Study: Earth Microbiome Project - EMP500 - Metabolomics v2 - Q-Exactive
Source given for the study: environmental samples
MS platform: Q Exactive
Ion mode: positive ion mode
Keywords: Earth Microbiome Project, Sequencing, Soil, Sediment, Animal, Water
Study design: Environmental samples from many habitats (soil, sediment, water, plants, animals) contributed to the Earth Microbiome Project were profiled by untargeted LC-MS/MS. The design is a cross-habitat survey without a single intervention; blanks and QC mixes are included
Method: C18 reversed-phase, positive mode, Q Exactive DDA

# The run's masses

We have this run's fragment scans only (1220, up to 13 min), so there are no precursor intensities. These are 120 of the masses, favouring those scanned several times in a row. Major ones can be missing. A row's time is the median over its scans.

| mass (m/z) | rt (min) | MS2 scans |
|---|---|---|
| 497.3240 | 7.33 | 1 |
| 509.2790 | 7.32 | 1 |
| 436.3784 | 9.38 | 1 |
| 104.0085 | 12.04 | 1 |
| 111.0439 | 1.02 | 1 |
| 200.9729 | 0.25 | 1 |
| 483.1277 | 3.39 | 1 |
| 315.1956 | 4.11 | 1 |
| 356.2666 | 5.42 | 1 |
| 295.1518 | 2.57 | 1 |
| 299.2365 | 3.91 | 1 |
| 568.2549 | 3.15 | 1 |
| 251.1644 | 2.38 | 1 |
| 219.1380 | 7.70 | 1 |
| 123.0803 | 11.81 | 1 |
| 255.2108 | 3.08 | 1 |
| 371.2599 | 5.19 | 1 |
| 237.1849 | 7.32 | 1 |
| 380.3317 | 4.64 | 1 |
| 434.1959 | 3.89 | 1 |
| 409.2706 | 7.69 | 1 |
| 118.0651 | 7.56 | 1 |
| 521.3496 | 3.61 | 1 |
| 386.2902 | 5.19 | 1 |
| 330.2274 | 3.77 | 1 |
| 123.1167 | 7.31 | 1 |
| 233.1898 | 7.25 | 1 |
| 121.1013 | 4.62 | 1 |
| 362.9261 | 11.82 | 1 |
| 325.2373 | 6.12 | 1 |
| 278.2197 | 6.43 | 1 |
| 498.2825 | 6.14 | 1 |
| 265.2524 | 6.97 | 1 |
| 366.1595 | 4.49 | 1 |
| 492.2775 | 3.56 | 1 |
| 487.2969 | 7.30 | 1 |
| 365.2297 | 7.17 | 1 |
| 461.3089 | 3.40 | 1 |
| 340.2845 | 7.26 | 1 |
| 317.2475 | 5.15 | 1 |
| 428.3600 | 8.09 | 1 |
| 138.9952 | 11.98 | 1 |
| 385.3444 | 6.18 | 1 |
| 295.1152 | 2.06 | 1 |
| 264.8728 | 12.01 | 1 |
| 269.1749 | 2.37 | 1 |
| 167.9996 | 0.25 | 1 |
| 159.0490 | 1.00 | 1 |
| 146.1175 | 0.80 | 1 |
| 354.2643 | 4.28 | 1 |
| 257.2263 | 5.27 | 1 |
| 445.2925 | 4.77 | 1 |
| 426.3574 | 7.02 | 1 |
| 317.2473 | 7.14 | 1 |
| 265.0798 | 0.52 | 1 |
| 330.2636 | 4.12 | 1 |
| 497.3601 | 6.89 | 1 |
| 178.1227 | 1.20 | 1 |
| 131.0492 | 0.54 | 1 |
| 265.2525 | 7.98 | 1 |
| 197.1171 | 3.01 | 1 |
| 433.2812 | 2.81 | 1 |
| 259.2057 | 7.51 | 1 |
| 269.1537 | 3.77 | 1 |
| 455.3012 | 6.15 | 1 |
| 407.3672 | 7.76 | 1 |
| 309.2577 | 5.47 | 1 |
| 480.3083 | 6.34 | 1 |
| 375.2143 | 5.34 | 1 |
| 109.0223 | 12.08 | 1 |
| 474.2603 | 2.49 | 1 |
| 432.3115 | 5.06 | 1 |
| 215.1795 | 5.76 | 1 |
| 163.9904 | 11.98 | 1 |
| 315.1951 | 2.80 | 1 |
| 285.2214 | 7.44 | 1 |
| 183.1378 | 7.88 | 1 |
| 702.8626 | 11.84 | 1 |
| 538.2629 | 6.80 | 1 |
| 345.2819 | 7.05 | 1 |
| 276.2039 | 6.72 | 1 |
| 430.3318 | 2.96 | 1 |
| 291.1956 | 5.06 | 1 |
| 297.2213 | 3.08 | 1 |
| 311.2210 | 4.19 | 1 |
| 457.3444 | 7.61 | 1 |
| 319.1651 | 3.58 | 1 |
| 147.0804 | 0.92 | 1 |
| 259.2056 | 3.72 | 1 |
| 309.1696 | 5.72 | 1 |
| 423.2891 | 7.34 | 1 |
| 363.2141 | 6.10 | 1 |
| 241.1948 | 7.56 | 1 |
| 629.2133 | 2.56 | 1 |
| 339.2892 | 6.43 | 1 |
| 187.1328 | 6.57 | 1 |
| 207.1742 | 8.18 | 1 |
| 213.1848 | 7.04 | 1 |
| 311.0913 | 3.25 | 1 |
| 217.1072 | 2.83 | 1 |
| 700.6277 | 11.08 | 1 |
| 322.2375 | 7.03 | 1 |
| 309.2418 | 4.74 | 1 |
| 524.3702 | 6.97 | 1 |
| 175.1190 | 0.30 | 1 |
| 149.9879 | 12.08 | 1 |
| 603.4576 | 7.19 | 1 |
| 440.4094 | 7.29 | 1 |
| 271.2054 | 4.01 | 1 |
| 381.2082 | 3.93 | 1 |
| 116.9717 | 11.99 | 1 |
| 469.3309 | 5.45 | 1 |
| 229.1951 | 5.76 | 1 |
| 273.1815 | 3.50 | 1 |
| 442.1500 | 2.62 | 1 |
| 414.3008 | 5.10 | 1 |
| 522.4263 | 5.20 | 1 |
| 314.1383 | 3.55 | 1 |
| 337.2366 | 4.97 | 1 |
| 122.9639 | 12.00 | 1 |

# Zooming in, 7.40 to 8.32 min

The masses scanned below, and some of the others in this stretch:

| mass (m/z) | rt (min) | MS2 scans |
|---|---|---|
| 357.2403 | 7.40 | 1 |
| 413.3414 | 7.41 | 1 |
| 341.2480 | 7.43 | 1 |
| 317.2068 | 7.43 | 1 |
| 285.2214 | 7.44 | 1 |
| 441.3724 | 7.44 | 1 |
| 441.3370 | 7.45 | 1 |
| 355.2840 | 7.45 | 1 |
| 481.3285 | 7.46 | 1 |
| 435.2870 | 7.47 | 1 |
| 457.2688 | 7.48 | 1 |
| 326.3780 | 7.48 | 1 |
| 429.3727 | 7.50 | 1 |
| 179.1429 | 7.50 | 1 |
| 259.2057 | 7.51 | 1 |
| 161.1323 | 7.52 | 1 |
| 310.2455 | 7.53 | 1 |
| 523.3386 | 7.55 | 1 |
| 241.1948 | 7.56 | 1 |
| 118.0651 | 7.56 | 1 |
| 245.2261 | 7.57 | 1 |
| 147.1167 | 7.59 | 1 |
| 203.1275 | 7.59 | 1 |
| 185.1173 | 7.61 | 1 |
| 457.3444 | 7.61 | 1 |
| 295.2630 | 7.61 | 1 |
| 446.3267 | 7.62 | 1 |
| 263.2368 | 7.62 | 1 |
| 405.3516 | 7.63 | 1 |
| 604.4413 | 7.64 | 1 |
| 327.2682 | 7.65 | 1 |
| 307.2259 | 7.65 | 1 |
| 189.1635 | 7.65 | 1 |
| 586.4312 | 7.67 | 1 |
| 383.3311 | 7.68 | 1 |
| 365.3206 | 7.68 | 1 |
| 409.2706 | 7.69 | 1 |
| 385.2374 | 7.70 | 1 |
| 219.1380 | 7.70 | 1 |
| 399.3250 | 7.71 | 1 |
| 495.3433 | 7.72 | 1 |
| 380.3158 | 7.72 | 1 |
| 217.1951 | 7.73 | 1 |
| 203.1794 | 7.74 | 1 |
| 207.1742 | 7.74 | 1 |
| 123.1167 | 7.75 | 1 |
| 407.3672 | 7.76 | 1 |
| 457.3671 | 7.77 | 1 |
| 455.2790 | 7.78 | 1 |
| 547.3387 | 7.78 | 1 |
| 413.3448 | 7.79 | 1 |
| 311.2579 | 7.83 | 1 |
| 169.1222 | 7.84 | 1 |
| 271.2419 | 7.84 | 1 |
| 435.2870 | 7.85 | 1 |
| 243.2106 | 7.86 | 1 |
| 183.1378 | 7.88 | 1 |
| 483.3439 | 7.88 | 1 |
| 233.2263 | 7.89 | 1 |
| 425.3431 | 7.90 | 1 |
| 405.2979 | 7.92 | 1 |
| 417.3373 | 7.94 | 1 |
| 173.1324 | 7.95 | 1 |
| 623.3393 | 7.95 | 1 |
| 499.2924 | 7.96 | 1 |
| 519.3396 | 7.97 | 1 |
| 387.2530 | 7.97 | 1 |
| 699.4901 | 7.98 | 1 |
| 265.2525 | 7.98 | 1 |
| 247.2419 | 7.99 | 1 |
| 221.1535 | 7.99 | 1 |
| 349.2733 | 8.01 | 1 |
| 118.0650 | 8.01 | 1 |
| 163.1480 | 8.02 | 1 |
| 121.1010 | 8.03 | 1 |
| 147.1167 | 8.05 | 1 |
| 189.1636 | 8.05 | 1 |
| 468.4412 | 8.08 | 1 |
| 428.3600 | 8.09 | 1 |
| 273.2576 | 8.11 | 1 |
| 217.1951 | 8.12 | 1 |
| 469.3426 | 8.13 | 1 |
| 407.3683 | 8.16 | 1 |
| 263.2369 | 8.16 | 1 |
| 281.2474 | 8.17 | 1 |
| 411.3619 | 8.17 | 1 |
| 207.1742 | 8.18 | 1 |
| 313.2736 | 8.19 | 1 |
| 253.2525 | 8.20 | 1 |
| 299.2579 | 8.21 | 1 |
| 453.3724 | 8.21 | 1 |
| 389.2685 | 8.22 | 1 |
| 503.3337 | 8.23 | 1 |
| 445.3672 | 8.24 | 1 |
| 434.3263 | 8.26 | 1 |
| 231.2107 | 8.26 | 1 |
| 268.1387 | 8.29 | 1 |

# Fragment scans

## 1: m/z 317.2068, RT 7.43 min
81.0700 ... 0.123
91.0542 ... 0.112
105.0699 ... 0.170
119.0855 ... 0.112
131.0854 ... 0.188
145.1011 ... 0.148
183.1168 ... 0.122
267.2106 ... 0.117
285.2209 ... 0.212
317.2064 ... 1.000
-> Fragments with one fitting formula: 119.0855 C9H11+, 105.0699 C8H9+, 91.0542 C7H7+, 81.0700 C6H9+. Commonly read as 91.0542 (benzyl or tropylium), though other structures fit.

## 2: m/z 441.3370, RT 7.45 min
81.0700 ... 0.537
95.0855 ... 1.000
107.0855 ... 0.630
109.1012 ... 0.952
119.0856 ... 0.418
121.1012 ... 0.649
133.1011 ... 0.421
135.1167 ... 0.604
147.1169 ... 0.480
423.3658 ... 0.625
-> The ion is C29H45O3+.
Assigned peaks:
  81.0700 C6H9+
  95.0855 C7H11+
  107.0855 C8H11+
  109.1012 C8H13+
  119.0856 C9H11+

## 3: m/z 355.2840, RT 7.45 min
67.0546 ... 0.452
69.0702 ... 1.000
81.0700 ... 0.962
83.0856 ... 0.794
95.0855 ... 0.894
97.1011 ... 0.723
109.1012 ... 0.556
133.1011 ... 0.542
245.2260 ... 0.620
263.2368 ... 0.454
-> Ion C21H39O4+, likely [M+H]+ of C21H38O4; structure open. Likely class: Fatty Acyls.
Assigned peaks:
  67.0546 C5H7+
  69.0702 C5H9+
  81.0700 C6H9+
  83.0856 C6H11+
  95.0855 C7H11+
  97.1011 C7H13+
  109.1012 C8H13+
  245.2260 C18H29+
  263.2368 C18H31O+ loss of C3H8O3

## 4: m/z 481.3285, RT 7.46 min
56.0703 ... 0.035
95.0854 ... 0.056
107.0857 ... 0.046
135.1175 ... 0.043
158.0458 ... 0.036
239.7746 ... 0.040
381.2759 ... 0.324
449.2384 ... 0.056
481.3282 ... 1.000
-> Fragments with one fitting formula: 158.0458 C7H4N5+, 107.0857 C8H11+, 95.0854 C7H11+.

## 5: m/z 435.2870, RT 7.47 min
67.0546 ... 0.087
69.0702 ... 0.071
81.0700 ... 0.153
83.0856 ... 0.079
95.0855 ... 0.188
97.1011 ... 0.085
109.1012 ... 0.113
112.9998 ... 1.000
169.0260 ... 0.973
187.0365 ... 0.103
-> Ion C22H44O6P+, likely [M+H]+ of C22H43O6P; structure open.
Assigned peaks:
  67.0546 C5H7+
  69.0702 C5H9+
  81.0700 C6H9+
  83.0856 C6H11+
  95.0855 C7H11+
  97.1011 C7H13+
  109.1012 C8H13+
  112.9998 CH6O4P+
  169.0260 C4H10O5P+
  187.0365 C4H12O6P+
Possible structures for C22H43O6P [M+H]+ (probability):
  CCCCCCCCC=CCCCCCCC=COCC(O)COP(=O)(O)OC (in silico): 0.15
  something else: 0.85

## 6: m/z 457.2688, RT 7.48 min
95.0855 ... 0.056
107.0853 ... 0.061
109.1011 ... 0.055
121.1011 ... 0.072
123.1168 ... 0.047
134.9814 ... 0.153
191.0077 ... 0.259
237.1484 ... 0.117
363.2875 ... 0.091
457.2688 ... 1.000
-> Elutes with scan 5, and the two masses fit one molecule, C22H43O6P, as [M+H]+ there and [M+Na]+ here. The ion is then C22H43NaO6P+.
Assigned peaks:
  95.0855 C7H11+
  107.0853 C8H11+
  109.1011 C8H13+
  123.1168 C9H15+
  134.9814 CH5NaO4P+
  191.0077 C4H9NaO5P+
  237.1484 C14H21O3+
  363.2875 C21H40NaO3+ loss of CH3O3P
  457.2688 C22H43NaO6P+ (precursor)
Possible structures for C22H43O6P [M+Na]+ (probability):
  CCCCCCCCCCCCCCCCCC(=O)OCC1COP(=O)(OC)O1 (in silico): 0.08
  CCCCCCCCC=CCCCCCCCC1OCC(COP(=O)(O)OC)O1 (in silico): 0.04
  something else: 0.88

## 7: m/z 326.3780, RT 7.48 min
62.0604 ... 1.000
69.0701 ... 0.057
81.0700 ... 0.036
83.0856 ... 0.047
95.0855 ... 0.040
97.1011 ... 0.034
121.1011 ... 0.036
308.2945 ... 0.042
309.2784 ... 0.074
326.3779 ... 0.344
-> The ion is C22H48N+. A better scan would help confirm this. Much of the strong signal is not assigned to this ion.

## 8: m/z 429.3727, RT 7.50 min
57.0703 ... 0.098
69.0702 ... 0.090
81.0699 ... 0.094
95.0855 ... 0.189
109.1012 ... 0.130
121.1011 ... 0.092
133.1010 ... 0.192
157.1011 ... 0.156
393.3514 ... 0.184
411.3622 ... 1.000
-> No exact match. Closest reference: cholestan-6-oxo-3,5-diol (LMST01010126), CC(C)CCCC(C)C1CCC2C3CC(=O)C4(O)CC(O)CCC4(C)C3CCC12C ([M+H-H2O]+ 401.3414), shifted by +28.0313 (+C2H4). That gives C29H49O2+. The scaffold is a hypothesis.
Assigned peaks:
  57.0703 C4H9+
  69.0702 C5H9+
  81.0699 C6H9+
  95.0855 C7H11+
  109.1012 C8H13+
  157.1011 C12H13+
  393.3514 C29H45+ loss of 2 H2O
  411.3622 C29H47O+ loss of H2O

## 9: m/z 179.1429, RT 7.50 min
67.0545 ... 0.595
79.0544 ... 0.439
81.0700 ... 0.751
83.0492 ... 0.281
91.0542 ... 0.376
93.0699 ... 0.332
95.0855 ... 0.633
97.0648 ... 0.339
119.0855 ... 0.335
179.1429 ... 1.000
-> The ion is C12H19O+.
Assigned peaks:
  67.0545 C5H7+ loss of C7H12O
  79.0544 C6H7+ loss of C6H12O
  81.0700 C6H9+ loss of C6H10O
  83.0492 C5H7O+ loss of C7H12
  91.0542 C7H7+ loss of C5H12O
  93.0699 C7H9+ loss of C5H10O
  95.0855 C7H11+ loss of C5H8O
  97.0648 C6H9O+ loss of C6H10
  119.0855 C9H11+ loss of C3H8O
  179.1429 C12H19O+ (precursor)

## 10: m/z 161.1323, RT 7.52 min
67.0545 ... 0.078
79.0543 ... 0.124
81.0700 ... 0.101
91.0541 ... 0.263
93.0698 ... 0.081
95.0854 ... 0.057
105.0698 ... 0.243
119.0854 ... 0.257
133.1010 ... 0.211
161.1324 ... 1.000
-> The ion is C12H17+.
Assigned peaks:
  67.0545 C5H7+ loss of C7H10
  79.0543 C6H7+ loss of C6H10
  81.0700 C6H9+ loss of C6H8
  91.0541 C7H7+ loss of C5H10
  93.0698 C7H9+ loss of C5H8
  95.0854 C7H11+ loss of C5H6
  105.0698 C8H9+ loss of C4H8
  119.0854 C9H11+ loss of C3H6
  161.1324 C12H17+ (precursor)

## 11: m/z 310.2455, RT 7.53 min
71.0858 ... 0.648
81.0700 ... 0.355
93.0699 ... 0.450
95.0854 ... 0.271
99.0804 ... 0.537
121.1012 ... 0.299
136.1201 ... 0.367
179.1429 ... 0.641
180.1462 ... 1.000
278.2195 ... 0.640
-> The ion is C19H33O3+. The selected precursor is its M+1 isotope peak.

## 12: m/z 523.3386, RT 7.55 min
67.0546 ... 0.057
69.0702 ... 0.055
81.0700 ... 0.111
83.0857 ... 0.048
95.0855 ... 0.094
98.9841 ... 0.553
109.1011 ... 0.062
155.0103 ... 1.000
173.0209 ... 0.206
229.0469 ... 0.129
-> Best ion formula, uncertain: C26H52O8P+. Likely class: Glycerophospholipids.
Assigned peaks:
  67.0546 C5H7+
  69.0702 C5H9+
  81.0700 C6H9+
  83.0857 C6H11+
  95.0855 C7H11+
  98.9841 H4O4P+
  109.1011 C8H13+
  155.0103 C3H8O5P+
  173.0209 C3H10O6P+
  229.0469 C6H14O7P+

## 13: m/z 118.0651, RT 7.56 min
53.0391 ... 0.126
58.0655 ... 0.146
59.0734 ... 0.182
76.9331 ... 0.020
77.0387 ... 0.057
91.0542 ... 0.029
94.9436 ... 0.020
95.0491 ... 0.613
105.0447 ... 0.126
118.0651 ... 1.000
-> Best ion formula, uncertain: C8H8N+.

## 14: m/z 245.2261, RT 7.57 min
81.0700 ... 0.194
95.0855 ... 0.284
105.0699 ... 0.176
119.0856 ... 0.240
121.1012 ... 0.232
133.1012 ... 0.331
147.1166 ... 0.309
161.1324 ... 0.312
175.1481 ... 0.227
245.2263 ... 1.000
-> The ion is C18H29+.
Assigned peaks:
  81.0700 C6H9+ loss of C12H20
  95.0855 C7H11+ loss of C11H18
  105.0699 C8H9+ loss of C10H20
  119.0856 C9H11+ loss of C9H18
  161.1324 C12H17+ loss of C6H12
  175.1481 C13H19+ loss of C5H10
  245.2263 C18H29+ (precursor)

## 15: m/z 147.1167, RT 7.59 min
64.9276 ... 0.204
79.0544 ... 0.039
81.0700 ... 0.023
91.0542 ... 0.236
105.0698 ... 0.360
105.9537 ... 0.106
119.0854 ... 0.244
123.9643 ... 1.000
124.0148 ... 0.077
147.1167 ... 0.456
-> Best ion formula, uncertain: C11H15+. Much of the strong signal is not assigned to this ion.

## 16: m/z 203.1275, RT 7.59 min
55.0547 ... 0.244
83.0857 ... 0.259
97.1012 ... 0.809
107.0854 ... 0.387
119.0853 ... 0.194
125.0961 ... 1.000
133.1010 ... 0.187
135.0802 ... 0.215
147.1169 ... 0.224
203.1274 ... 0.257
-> [M+H]+ of C10H18O4; a weak lead is COC(=O)CCCCCCCC(=O)O or something close to it.
Assigned peaks:
  55.0547 C4H7+ loss of C6H12O4
  83.0857 C6H11+ loss of C4H8O4
  97.1012 C7H13+ loss of C3H6O4
  107.0854 C8H11+
  119.0853 C9H11+
  125.0961 C8H13O+ loss of C2H6O3
  135.0802 C9H11O+
  203.1274 C10H19O4+ (precursor)
Possible structures for C10H18O4 [M+H]+ (probability):
  COC(=O)CCCCCCCC(=O)O: 0.46
  Sebacic acid, O=C(O)CCCCCCCCC(=O)O: 0.09
  something else: 0.45

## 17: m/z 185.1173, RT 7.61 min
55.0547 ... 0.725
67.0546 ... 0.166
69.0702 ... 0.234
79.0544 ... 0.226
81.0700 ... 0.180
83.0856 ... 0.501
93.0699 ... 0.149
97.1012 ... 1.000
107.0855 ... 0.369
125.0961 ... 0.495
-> Comes out with scan 16, and together they fit one molecule, C10H18O4, as [M+H]+ there and [M+H-H2O]+ here. So this ion is probably C10H17O3+.
Assigned peaks:
  55.0547 C4H7+ loss of C6H10O3
  67.0546 C5H7+ loss of C5H10O3
  69.0702 C5H9+ loss of C5H8O3
  79.0544 C6H7+ loss of C4H10O3
  81.0700 C6H9+ loss of C4H8O3
  83.0856 C6H11+ loss of C4H6O3
  93.0699 C7H9+ loss of C3H8O3
  97.1012 C7H13+ loss of C3H4O3
  107.0855 C8H11+ loss of C2H6O3
  125.0961 C8H13O+ loss of C2H4O2

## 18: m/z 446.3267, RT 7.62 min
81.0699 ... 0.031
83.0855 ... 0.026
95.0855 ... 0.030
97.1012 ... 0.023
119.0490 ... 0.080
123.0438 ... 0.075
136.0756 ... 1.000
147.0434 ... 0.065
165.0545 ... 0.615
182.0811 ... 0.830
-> The ion is C27H44NO4+. Likely class: Carboxylic acids and derivatives.
Assigned peaks:
  119.0490 C8H7O+
  123.0438 C7H7O2+
  136.0756 C8H10NO+
  147.0434 C9H7O2+
  165.0545 C9H9O3+
  182.0811 C9H12NO3+

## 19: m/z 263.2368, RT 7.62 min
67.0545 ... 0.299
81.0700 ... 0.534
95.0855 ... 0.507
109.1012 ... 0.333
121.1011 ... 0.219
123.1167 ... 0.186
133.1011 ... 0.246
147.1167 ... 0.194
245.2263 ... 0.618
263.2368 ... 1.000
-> The ion is C18H31O+. Likely class: Fatty Acyls.
Assigned peaks:
  67.0545 C5H7+ loss of C13H24O
  81.0700 C6H9+ loss of C12H22O
  95.0855 C7H11+ loss of C11H20O
  109.1012 C8H13+ loss of C10H18O
  123.1167 C9H15+ loss of C9H16O
  245.2263 C18H29+ loss of H2O
  263.2368 C18H31O+ (precursor)

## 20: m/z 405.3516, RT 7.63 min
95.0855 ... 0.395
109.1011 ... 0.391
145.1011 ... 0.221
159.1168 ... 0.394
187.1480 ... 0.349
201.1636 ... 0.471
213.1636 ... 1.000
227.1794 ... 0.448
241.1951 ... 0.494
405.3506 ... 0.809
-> The ion is C30H45+.
Assigned peaks:
  95.0855 C7H11+
  109.1011 C8H13+
  145.1011 C11H13+
  159.1168 C12H15+
  187.1480 C14H19+
  201.1636 C15H21+
  213.1636 C16H21+ loss of C14H24
  227.1794 C17H23+ loss of C13H22
  241.1951 C18H25+ loss of C12H20
  405.3506 C30H45+ (precursor)
Possible structures for C30H48O2 [M+H-2H2O]+ (probability):
  Ganodermadiol, CC(=CCCC(C)C1CCC2(C)C3=CCC4C(C)(CCC(O)C4(C)C)C3=CCC12C)CO: 0.14
  something else: 0.86

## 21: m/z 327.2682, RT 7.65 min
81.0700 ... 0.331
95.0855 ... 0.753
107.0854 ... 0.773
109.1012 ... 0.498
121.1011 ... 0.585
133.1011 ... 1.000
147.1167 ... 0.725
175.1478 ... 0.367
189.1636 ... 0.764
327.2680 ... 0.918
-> The ion is C23H35O+. Another ion of the same compound would help confirm this.
Assigned peaks:
  81.0700 C6H9+
  95.0855 C7H11+
  107.0854 C8H11+
  109.1012 C8H13+
  175.1478 C13H19+ loss of C10H16O
  189.1636 C14H21+ loss of C9H14O
  327.2680 C23H35O+ (precursor)

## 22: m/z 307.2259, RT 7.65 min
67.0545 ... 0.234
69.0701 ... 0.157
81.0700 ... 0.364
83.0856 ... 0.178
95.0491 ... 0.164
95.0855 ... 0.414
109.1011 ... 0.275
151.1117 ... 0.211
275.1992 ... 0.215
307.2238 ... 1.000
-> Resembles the [M+H]+ spectrum of FA 18:3 methyl ester (m/z 293.2475); the precursor differs by +O -H2. That gives C19H30O3 ([M+H]+). Suggests CH2 oxidized to a carbonyl. The formula is firmer than the structure.
Assigned peaks:
  67.0545 C5H7+
  69.0701 C5H9+
  81.0700 C6H9+
  83.0856 C6H11+
  95.0491 C6H7O+
  95.0855 C7H11+
  109.1011 C8H13+ loss of C11H18O3
  151.1117 C10H15O+ loss of C9H16O2
  307.2238 C19H31O3+ (precursor)

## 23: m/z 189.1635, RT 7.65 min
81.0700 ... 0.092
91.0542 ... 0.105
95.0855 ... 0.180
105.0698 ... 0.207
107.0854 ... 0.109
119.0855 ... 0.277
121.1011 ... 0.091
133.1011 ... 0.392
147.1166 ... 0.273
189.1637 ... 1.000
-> The ion is C14H21+.
Assigned peaks:
  81.0700 C6H9+ loss of C8H12
  91.0542 C7H7+ loss of C7H14
  95.0855 C7H11+ loss of C7H10
  105.0698 C8H9+ loss of C6H12
  107.0854 C8H11+ loss of C6H10
  119.0855 C9H11+ loss of C5H10
  189.1637 C14H21+ (precursor)

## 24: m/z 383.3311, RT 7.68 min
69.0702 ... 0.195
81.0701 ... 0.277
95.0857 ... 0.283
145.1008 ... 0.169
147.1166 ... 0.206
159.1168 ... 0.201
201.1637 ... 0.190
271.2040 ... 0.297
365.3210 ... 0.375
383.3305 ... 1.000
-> The ion is C27H43O+. Likely class: Steroids and steroid derivatives.
Assigned peaks:
  69.0702 C5H9+
  81.0701 C6H9+
  95.0857 C7H11+
  145.1008 C11H13+
  159.1168 C12H15+
  201.1637 C15H21+ loss of C12H22O
  365.3210 C27H41+ loss of H2O
  383.3305 C27H43O+ (precursor)

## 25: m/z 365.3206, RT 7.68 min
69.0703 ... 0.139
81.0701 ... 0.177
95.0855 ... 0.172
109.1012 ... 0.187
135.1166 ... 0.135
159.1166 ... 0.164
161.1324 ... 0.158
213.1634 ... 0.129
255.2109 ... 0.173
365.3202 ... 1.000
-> The ion is C27H41+. Likely class: Steroids and steroid derivatives.
Assigned peaks:
  69.0703 C5H9+
  81.0701 C6H9+
  95.0855 C7H11+
  109.1012 C8H13+
  159.1166 C12H15+
  161.1324 C12H17+
  213.1634 C16H21+ loss of C11H20
  255.2109 C19H27+ loss of C8H14
  365.3202 C27H41+ (precursor)

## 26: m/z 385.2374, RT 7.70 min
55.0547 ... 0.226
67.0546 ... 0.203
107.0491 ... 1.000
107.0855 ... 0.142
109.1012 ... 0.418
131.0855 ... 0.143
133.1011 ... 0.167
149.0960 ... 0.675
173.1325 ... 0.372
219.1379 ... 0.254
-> The ion is C24H33O4+.
Assigned peaks:
  55.0547 C4H7+
  67.0546 C5H7+
  107.0491 C7H7O+
  107.0855 C8H11+
  109.1012 C8H13+
  131.0855 C10H11+
  149.0960 C10H13O+
  173.1325 C13H17+
  219.1379 C14H19O2+ loss of C10H14O2

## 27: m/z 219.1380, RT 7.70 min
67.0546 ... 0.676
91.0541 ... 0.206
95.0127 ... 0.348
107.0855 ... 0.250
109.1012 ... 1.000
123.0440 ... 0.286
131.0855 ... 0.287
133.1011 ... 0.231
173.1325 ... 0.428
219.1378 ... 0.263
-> The ion is C14H19O2+.
Assigned peaks:
  67.0546 C5H7+ loss of C9H12O2
  91.0541 C7H7+ loss of C7H12O2
  95.0127 C5H3O2+ loss of C9H16
  107.0855 C8H11+ loss of C6H8O2
  109.1012 C8H13+ loss of C6H6O2
  123.0440 C7H7O2+ loss of C7H12
  131.0855 C10H11+ loss of C4H8O2
  173.1325 C13H17+ loss of CH2O2
  219.1378 C14H19O2+ (precursor)

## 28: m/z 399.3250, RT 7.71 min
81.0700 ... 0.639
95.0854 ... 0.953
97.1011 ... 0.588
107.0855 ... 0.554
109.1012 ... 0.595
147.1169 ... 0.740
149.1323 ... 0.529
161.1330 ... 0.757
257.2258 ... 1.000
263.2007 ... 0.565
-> Ion C27H43O2+, likely [M+H-2H2O]+ of C27H46O4; structure open. Likely class: Steroids and steroid derivatives.
Assigned peaks:
  81.0700 C6H9+
  95.0854 C7H11+
  97.1011 C7H13+
  107.0855 C8H11+
  109.1012 C8H13+
  149.1323 C11H17+
  161.1330 C12H17+
  257.2258 C19H29+ loss of C8H14O2
  263.2007 C17H27O2+ loss of C10H16
Possible structures (probability):
  3beta,7beta-Dihydroxy-5beta-cholestan-26-oic acid, CC(CCCC(C)C1CCC2C3C(O)CC4CC(O)CCC4(C)C3CCC12C)C(=O)O as [M+H-2H2O]+: 0.21
  3-hydroxy-5-cholestenoic acid, CC(CCCC(C)C1CCC2C3CC=C4CC(O)CCC4(C)C3CCC12C)C(=O)O as [M+H-H2O]+: 0.20
  something else: 0.59

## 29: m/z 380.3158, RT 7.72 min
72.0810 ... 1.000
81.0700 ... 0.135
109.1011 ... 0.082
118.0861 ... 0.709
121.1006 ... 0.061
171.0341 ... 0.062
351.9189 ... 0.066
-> Ion C23H42NO3+, likely [M+H]+ of C23H41NO3; structure open. Likely class: Carboxylic acids and derivatives.
Assigned peaks:
  72.0810 C4H10N+
  81.0700 C6H9+
  109.1011 C8H13+
  118.0861 C5H12NO2+

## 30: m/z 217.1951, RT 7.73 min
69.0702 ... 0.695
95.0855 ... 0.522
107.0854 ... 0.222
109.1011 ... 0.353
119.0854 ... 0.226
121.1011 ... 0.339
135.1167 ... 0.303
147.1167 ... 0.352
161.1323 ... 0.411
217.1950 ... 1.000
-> The ion is C16H25+.
Assigned peaks:
  69.0702 C5H9+ loss of C11H16
  95.0855 C7H11+ loss of C9H14
  107.0854 C8H11+ loss of C8H14
  109.1011 C8H13+ loss of C8H12
  119.0854 C9H11+ loss of C7H14
  161.1323 C12H17+ loss of C4H8
  217.1950 C16H25+ (precursor)

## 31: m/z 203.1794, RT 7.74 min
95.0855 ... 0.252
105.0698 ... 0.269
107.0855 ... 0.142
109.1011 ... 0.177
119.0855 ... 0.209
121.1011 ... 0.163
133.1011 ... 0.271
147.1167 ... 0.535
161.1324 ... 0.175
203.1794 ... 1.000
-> The ion is C15H23+.
Assigned peaks:
  95.0855 C7H11+ loss of C8H12
  105.0698 C8H9+ loss of C7H14
  107.0855 C8H11+ loss of C7H12
  109.1011 C8H13+ loss of C7H10
  119.0855 C9H11+ loss of C6H12
  161.1324 C12H17+ loss of C3H6
  203.1794 C15H23+ (precursor)

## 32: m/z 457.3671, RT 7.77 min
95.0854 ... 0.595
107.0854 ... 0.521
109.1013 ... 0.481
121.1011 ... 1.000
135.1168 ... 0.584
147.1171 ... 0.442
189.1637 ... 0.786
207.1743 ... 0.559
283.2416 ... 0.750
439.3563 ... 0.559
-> Tentative: Ursolic acid (C30H48O3, [M+H]+), CC1CCC2(C(=O)O)CCC3(C)C(=CCC4C5(C)CCC(O)C(C)(C)C5CCC43C)C2C1C, or a close isomer. The isomer Alpha-Boswellic acid (CC1(C)CCC2(C)CCC3(C)C(=CCC4C5(C)CCC(O)C(C)(C(=O)O)C5CCC43C)C2C1) fits about as well. Belongs to Prenol lipids.
Assigned peaks:
  95.0854 C7H11+
  107.0854 C8H11+
  109.1013 C8H13+
  189.1637 C14H21+

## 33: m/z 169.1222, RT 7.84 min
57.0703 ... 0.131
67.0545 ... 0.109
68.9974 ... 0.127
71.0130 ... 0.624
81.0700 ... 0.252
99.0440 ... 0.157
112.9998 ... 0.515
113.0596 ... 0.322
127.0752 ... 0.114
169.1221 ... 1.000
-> Ion C10H17O2+, likely [M+H]+ of C10H16O2; structure open.
Assigned peaks:
  57.0703 C4H9+ loss of C6H8O2
  67.0545 C5H7+ loss of C5H10O2
  68.9974 C3HO2+ loss of C7H16
  71.0130 C3H3O2+ loss of C7H14
  81.0700 C6H9+ loss of C4H8O2
  99.0440 C5H7O2+ loss of C5H10
  113.0596 C6H9O2+ loss of C4H8
  127.0752 C7H11O2+ loss of C3H6
  169.1221 C10H17O2+ (precursor)

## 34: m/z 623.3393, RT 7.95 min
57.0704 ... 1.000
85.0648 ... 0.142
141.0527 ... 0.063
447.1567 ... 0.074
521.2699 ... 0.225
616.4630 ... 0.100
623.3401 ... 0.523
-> Ion C31H52NaO11+, likely [M+Na]+ of C31H52O11; structure open. Likely class: Carboxylic acids and derivatives.
Assigned peaks:
  57.0704 C4H9+
  85.0648 C5H9O+
  141.0527 C5H10NaO3+
  521.2699 C26H42NaO9+ loss of C5H10O2
  623.3401 C31H52NaO11+ (precursor)
Possible structures for C31H52O11 [M+Na]+ (probability):
  CC(C)(C)C(=O)OCC1OC(OC(=O)C(C)(C)C)C(OC(=O)C(C)(C)C)C(OC(=O)C(C)(C)C)C1OC(=O)C(C)(C)C: 0.28
  CC(C)CC(=O)OCC1OC(OC(=O)CC(C)C)C(OC(=O)CC(C)C)C(OC(=O)CC(C)C)C1OC(=O)CC(C)C: 0.09
  CC(C)CC(=O)OCC(OC(=O)CC(C)C)C(OC(=O)CC(C)C)C(OC(=O)CC(C)C)C(C=O)OC(=O)CC(C)C: 0.08
  CC(C)(C)C(=O)OCC(OC(=O)C(C)(C)C)C1OC(OC(=O)C(C)(C)C)C(OC(=O)C(C)(C)C)C1OC(=O)C(C)(C)C: 0.07
  CC(C)(C)C(=O)OC1C(O)C(OC(=O)C(C)(C)C)C(OC(=O)C(C)(C)C)C(OC(=O)C(C)(C)C)C1OC(=O)C(C)(C)C: 0.07
  something else: 0.41

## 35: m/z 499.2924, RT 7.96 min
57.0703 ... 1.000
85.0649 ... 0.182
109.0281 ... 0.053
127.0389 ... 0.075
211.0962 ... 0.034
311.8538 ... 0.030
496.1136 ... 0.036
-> The ion is C26H43O9+. Likely class: Carboxylic acids and derivatives.
Assigned peaks:
  57.0703 C4H9+
  85.0649 C5H9O+
  109.0281 C6H5O2+
  127.0389 C6H7O3+
Possible structures (probability):
  CC(C)(C)C(=O)OCC(O)C1OC(OC(=O)C(C)(C)C)C(OC(=O)C(C)(C)C)C1OC(=O)C(C)(C)C as [M+H-H2O]+: 0.18
  CCC(C)C(=O)OCC1OC(O)C(OC(=O)C(C)CC)C(OC(=O)C(C)CC)C1OC(=O)C(C)CC as [M+H-H2O]+: 0.10
  CC(C)(C)C(=O)OCC1OC(O)C(OC(=O)C(C)(C)C)C(OC(=O)C(C)(C)C)C1OC(=O)C(C)(C)C as [M+H-H2O]+: 0.10
  CC(C)(C)C(=O)OCC1OC=C(OC(=O)C(C)(C)C)C(OC(=O)C(C)(C)C)C1OC(=O)C(C)(C)C as [M+H]+: 0.09
  CC(C)(C)C(=O)OCC(O)C(OC(=O)C(C)(C)C)C(OC(=O)C(C)(C)C)C(C=O)OC(=O)C(C)(C)C as [M+H-H2O]+: 0.05
  something else: 0.48

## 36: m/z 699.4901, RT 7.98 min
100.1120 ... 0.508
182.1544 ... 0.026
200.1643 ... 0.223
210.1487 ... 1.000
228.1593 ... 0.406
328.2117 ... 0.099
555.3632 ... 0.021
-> Neutral formula C36H63N3O9 ([M+NH4]+); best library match Enniatin A, SMILES CCC(C)C1C(=O)OC(C(C)C)C(=O)N(C)C(C(C)CC)C(=O)OC(C(C)C)C(=O)N(C)C(C(C)CC)C(=O)OC(C(C)C)C(=O)N1C. No standard was run, so an isomer is possible. Belongs to Organic acids and derivatives / Peptidomimetics.
Assigned peaks:
  100.1120 C6H14N+
  182.1544 C11H20NO+
  200.1643 C11H22NO2+
  210.1487 C12H20NO2+
  228.1593 C12H22NO3+
  328.2117 C17H30NO5+
  555.3632 C29H51N2O8+ loss of C7H16N2O

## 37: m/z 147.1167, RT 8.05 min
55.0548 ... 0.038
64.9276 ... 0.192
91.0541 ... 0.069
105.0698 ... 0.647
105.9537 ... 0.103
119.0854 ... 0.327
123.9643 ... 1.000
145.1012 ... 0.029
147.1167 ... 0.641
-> Best ion formula, uncertain: C11H15+.

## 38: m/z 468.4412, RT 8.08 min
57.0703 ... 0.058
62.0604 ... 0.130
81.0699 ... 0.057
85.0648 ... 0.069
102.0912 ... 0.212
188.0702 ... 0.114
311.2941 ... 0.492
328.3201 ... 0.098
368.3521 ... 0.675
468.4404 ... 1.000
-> Likely CCCCCCCCCCCCCCCCCC(=O)OCCN1C(C)(C)CC(O)CC1(C)C or a close isomer (C29H57NO3, [M+H]+). Likely class: Fatty Acyls.
Assigned peaks:
  57.0703 C4H9+
  62.0604 C2H8NO+
  81.0699 C6H9+
  85.0648 C5H9O+
  102.0912 C5H12NO+
  311.2941 C20H39O2+ loss of C9H19NO
  328.3201 C20H42NO2+ loss of C9H16O
  368.3521 C23H46NO2+ loss of C6H12O
  468.4404 C29H58NO3+ (precursor)

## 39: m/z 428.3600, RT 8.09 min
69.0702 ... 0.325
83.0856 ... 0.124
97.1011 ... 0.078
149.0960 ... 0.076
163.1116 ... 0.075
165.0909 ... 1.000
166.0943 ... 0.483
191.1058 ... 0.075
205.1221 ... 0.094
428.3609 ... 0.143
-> Best ion formula, uncertain: C29H47O2+. The selected precursor is its M+1 isotope peak.

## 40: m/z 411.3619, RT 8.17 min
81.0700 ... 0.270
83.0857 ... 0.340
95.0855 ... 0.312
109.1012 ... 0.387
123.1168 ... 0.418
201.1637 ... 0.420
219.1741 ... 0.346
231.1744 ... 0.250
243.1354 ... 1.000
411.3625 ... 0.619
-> Best ion formula, uncertain: C29H47O+. Likely class: Steroids and steroid derivatives.
Assigned peaks:
  81.0700 C6H9+
  83.0857 C6H11+
  95.0855 C7H11+
  109.1012 C8H13+
  123.1168 C9H15+
  201.1637 C15H21+
  219.1741 C15H23O+ loss of C14H24
  231.1744 C16H23O+ loss of C13H24
  411.3625 C29H47O+ (precursor)
Possible structures for C29H46O [M+H]+ (probability):
  4alpha-methyl-5alpha-ergosta-8,14,24(28)-trien-3beta-ol, C=C(CCC(C)C1CC=C2C3=C(CCC21C)C1(C)CCC(O)C(C)C1CC3)C(C)C: 0.15
  avenastenone, CC=C(CCC(C)C1CCC2C3=CCC4CC(=O)CCC4(C)C3CCC21C)C(C)C: 0.05
  28-Norcyclomusalenone, C=C(C)C(C)CCC(C)C1CCC2(C)C3CCC4CC(=O)CCC45CC35CCC12C: 0.04
  5-Dehydroavenasterol, CC=C(CCC(C)C1CCC2C3=CC=C4CC(O)CCC4(C)C3CCC21C)C(C)C: 0.03
  something else: 0.73

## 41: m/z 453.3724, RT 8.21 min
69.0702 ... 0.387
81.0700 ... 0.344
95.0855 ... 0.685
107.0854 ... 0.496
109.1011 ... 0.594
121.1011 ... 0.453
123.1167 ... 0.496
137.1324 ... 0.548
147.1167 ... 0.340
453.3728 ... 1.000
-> The ion is C31H49O2+.
Assigned peaks:
  69.0702 C5H9+
  81.0700 C6H9+
  95.0855 C7H11+
  107.0854 C8H11+
  109.1011 C8H13+
  123.1167 C9H15+
  137.1324 C10H17+
  453.3728 C31H49O2+ (precursor)

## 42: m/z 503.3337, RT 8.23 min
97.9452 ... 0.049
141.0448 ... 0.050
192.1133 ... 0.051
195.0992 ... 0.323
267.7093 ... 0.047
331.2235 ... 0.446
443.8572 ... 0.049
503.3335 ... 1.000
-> Ion C28H48NaO6+, likely [M+Na]+ of C28H48O6; structure open.
Assigned peaks:
  195.0992 C9H16NaO3+
  331.2235 C19H32NaO3+ loss of C9H16O3
  503.3335 C28H48NaO6+ (precursor)

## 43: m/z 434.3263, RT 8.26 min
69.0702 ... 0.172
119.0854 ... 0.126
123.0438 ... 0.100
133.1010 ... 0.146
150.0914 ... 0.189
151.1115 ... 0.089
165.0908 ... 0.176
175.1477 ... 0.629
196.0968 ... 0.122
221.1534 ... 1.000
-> Best ion formula, uncertain: C26H44NO4+.
Assigned peaks:
  69.0702 C5H9+
  119.0854 C9H11+
  123.0438 C7H7O2+
  150.0914 C9H12NO+
  151.1115 C10H15O+
  165.0908 C10H13O2+
  175.1477 C13H19+
  196.0968 C10H14NO3+
  221.1534 C14H21O2+

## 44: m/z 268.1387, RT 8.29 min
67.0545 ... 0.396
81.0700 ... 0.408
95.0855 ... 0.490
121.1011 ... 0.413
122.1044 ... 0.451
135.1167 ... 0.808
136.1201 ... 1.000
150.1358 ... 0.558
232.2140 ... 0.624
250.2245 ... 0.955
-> Fragments with one fitting formula: 67.0545 C5H7+.

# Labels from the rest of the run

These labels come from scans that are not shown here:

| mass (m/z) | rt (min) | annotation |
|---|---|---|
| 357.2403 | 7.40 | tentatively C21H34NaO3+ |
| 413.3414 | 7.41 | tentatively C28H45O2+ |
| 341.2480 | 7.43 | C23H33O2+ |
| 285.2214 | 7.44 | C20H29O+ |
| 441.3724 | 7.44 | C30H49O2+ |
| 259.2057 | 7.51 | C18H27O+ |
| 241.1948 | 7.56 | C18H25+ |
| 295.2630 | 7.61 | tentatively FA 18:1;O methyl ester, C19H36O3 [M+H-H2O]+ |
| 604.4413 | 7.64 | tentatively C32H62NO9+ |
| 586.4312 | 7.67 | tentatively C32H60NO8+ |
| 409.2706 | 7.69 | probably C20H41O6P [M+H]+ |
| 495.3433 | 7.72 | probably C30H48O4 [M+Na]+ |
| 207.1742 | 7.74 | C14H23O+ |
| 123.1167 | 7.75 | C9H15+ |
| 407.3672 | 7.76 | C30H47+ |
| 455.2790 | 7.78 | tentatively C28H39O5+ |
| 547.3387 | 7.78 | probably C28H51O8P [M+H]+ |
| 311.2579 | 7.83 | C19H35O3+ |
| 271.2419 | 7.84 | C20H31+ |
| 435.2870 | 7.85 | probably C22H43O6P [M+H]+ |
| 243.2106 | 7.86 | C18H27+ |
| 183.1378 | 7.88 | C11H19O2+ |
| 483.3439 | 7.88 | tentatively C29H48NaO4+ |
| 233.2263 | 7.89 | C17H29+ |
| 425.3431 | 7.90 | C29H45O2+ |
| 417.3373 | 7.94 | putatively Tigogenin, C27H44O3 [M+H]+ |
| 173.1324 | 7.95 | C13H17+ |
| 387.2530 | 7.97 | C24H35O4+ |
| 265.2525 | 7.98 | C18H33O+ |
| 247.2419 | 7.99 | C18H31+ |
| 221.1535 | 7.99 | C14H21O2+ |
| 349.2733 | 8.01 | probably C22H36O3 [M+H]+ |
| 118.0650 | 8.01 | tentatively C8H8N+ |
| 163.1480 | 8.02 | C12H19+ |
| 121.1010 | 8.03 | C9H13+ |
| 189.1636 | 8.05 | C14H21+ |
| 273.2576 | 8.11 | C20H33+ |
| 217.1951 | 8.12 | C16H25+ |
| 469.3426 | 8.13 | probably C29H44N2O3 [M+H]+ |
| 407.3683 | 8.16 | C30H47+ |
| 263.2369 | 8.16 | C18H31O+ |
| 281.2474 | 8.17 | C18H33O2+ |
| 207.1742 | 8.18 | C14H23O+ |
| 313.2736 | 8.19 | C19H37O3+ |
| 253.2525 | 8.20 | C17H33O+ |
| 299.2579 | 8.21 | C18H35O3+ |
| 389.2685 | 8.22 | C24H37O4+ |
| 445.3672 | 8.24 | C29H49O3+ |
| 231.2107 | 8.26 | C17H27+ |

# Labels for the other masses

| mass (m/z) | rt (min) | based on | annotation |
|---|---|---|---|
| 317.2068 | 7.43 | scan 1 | no label |
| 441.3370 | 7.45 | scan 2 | C29H45O3+ |
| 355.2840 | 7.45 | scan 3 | probably C21H38O4 [M+H]+ |
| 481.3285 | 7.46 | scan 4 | no label |
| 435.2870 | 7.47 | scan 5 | probably C22H43O6P [M+H]+ |
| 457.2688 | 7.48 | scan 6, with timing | probably [M+Na]+ of the molecule that gives 435.2870 (C22H43O6P) |
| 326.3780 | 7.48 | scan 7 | probably C22H48N+ (the spectrum may be mixed) |
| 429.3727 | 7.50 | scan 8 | C29H49O2+ |
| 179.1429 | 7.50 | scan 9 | C12H19O+ |
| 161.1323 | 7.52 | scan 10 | C12H17+ |
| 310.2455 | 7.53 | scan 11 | perhaps an isotope peak of C19H33O3+ |
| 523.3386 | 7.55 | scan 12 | tentatively C26H52O8P+ |
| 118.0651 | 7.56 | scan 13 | tentatively C8H8N+ |
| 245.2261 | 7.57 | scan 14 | C18H29+ |
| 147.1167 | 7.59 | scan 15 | tentatively C11H15+ (the spectrum may be mixed) |
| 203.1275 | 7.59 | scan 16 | tentatively COC(=O)CCCCCCCC(=O)O or an isomer, C10H18O4 [M+H]+ |
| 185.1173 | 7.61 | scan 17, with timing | probably [M+H-H2O]+ of the molecule that gives 203.1275 (tentatively COC(=O)CCCCCCCC(=O)O or an isomer) |
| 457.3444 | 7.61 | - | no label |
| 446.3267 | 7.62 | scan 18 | C27H44NO4+ |
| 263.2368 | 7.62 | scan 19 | C18H31O+ |
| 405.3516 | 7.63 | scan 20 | C30H45+ |
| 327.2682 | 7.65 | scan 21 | probably C23H35O+ |
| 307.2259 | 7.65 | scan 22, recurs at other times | probably C19H30O3 [M+H]+ (perhaps background, or a peak's tail) |
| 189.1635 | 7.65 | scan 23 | C14H21+ |
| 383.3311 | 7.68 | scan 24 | C27H43O+ |
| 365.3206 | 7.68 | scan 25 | C27H41+ |
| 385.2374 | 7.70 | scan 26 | C24H33O4+ |
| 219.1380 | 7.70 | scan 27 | C14H19O2+ |
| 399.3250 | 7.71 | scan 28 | probably C27H46O4 [M+H-2H2O]+ |
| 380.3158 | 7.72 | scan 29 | probably C23H41NO3 [M+H]+ |
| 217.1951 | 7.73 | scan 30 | C16H25+ |
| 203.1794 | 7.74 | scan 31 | C15H23+ |
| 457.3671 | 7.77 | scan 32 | tentatively Ursolic acid or an isomer, C30H48O3 [M+H]+ |
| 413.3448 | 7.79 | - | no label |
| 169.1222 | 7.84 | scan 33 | probably C10H16O2 [M+H]+ |
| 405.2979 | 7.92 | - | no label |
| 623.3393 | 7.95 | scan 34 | probably C31H52O11 [M+Na]+ |
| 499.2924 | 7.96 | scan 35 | C26H43O9+ |
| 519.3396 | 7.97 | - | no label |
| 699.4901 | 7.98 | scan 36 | putatively Enniatin A or an isomer, C36H63N3O9 [M+NH4]+ |
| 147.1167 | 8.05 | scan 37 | tentatively C11H15+ |
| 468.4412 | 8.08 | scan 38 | likely CCCCCCCCCCCCCCCCCC(=O)OCCN1C(C)(C)CC(O)CC1(C)C or an isomer, C29H57NO3 [M+H]+, usually a lab contaminant |
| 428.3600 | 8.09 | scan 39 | perhaps an isotope peak of C29H47O2+ |
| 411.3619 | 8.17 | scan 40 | tentatively C29H47O+ |
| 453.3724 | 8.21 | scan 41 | C31H49O2+ |
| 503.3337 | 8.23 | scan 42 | probably C28H48O6 [M+Na]+ |
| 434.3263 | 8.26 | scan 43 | tentatively C26H44NO4+ |
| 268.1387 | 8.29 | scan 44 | no label |

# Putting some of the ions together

- At 7.47 min, 2 masses probably come from one molecule, C22H43O6P: 435.2870 [M+H]+ and 457.2688 [M+Na]+.
- At 7.59 min, 2 masses probably come from one molecule, tentatively COC(=O)CCCCCCCC(=O)O or an isomer (C10H18O4): 203.1275 [M+H]+ and 185.1173 [M+H-H2O]+.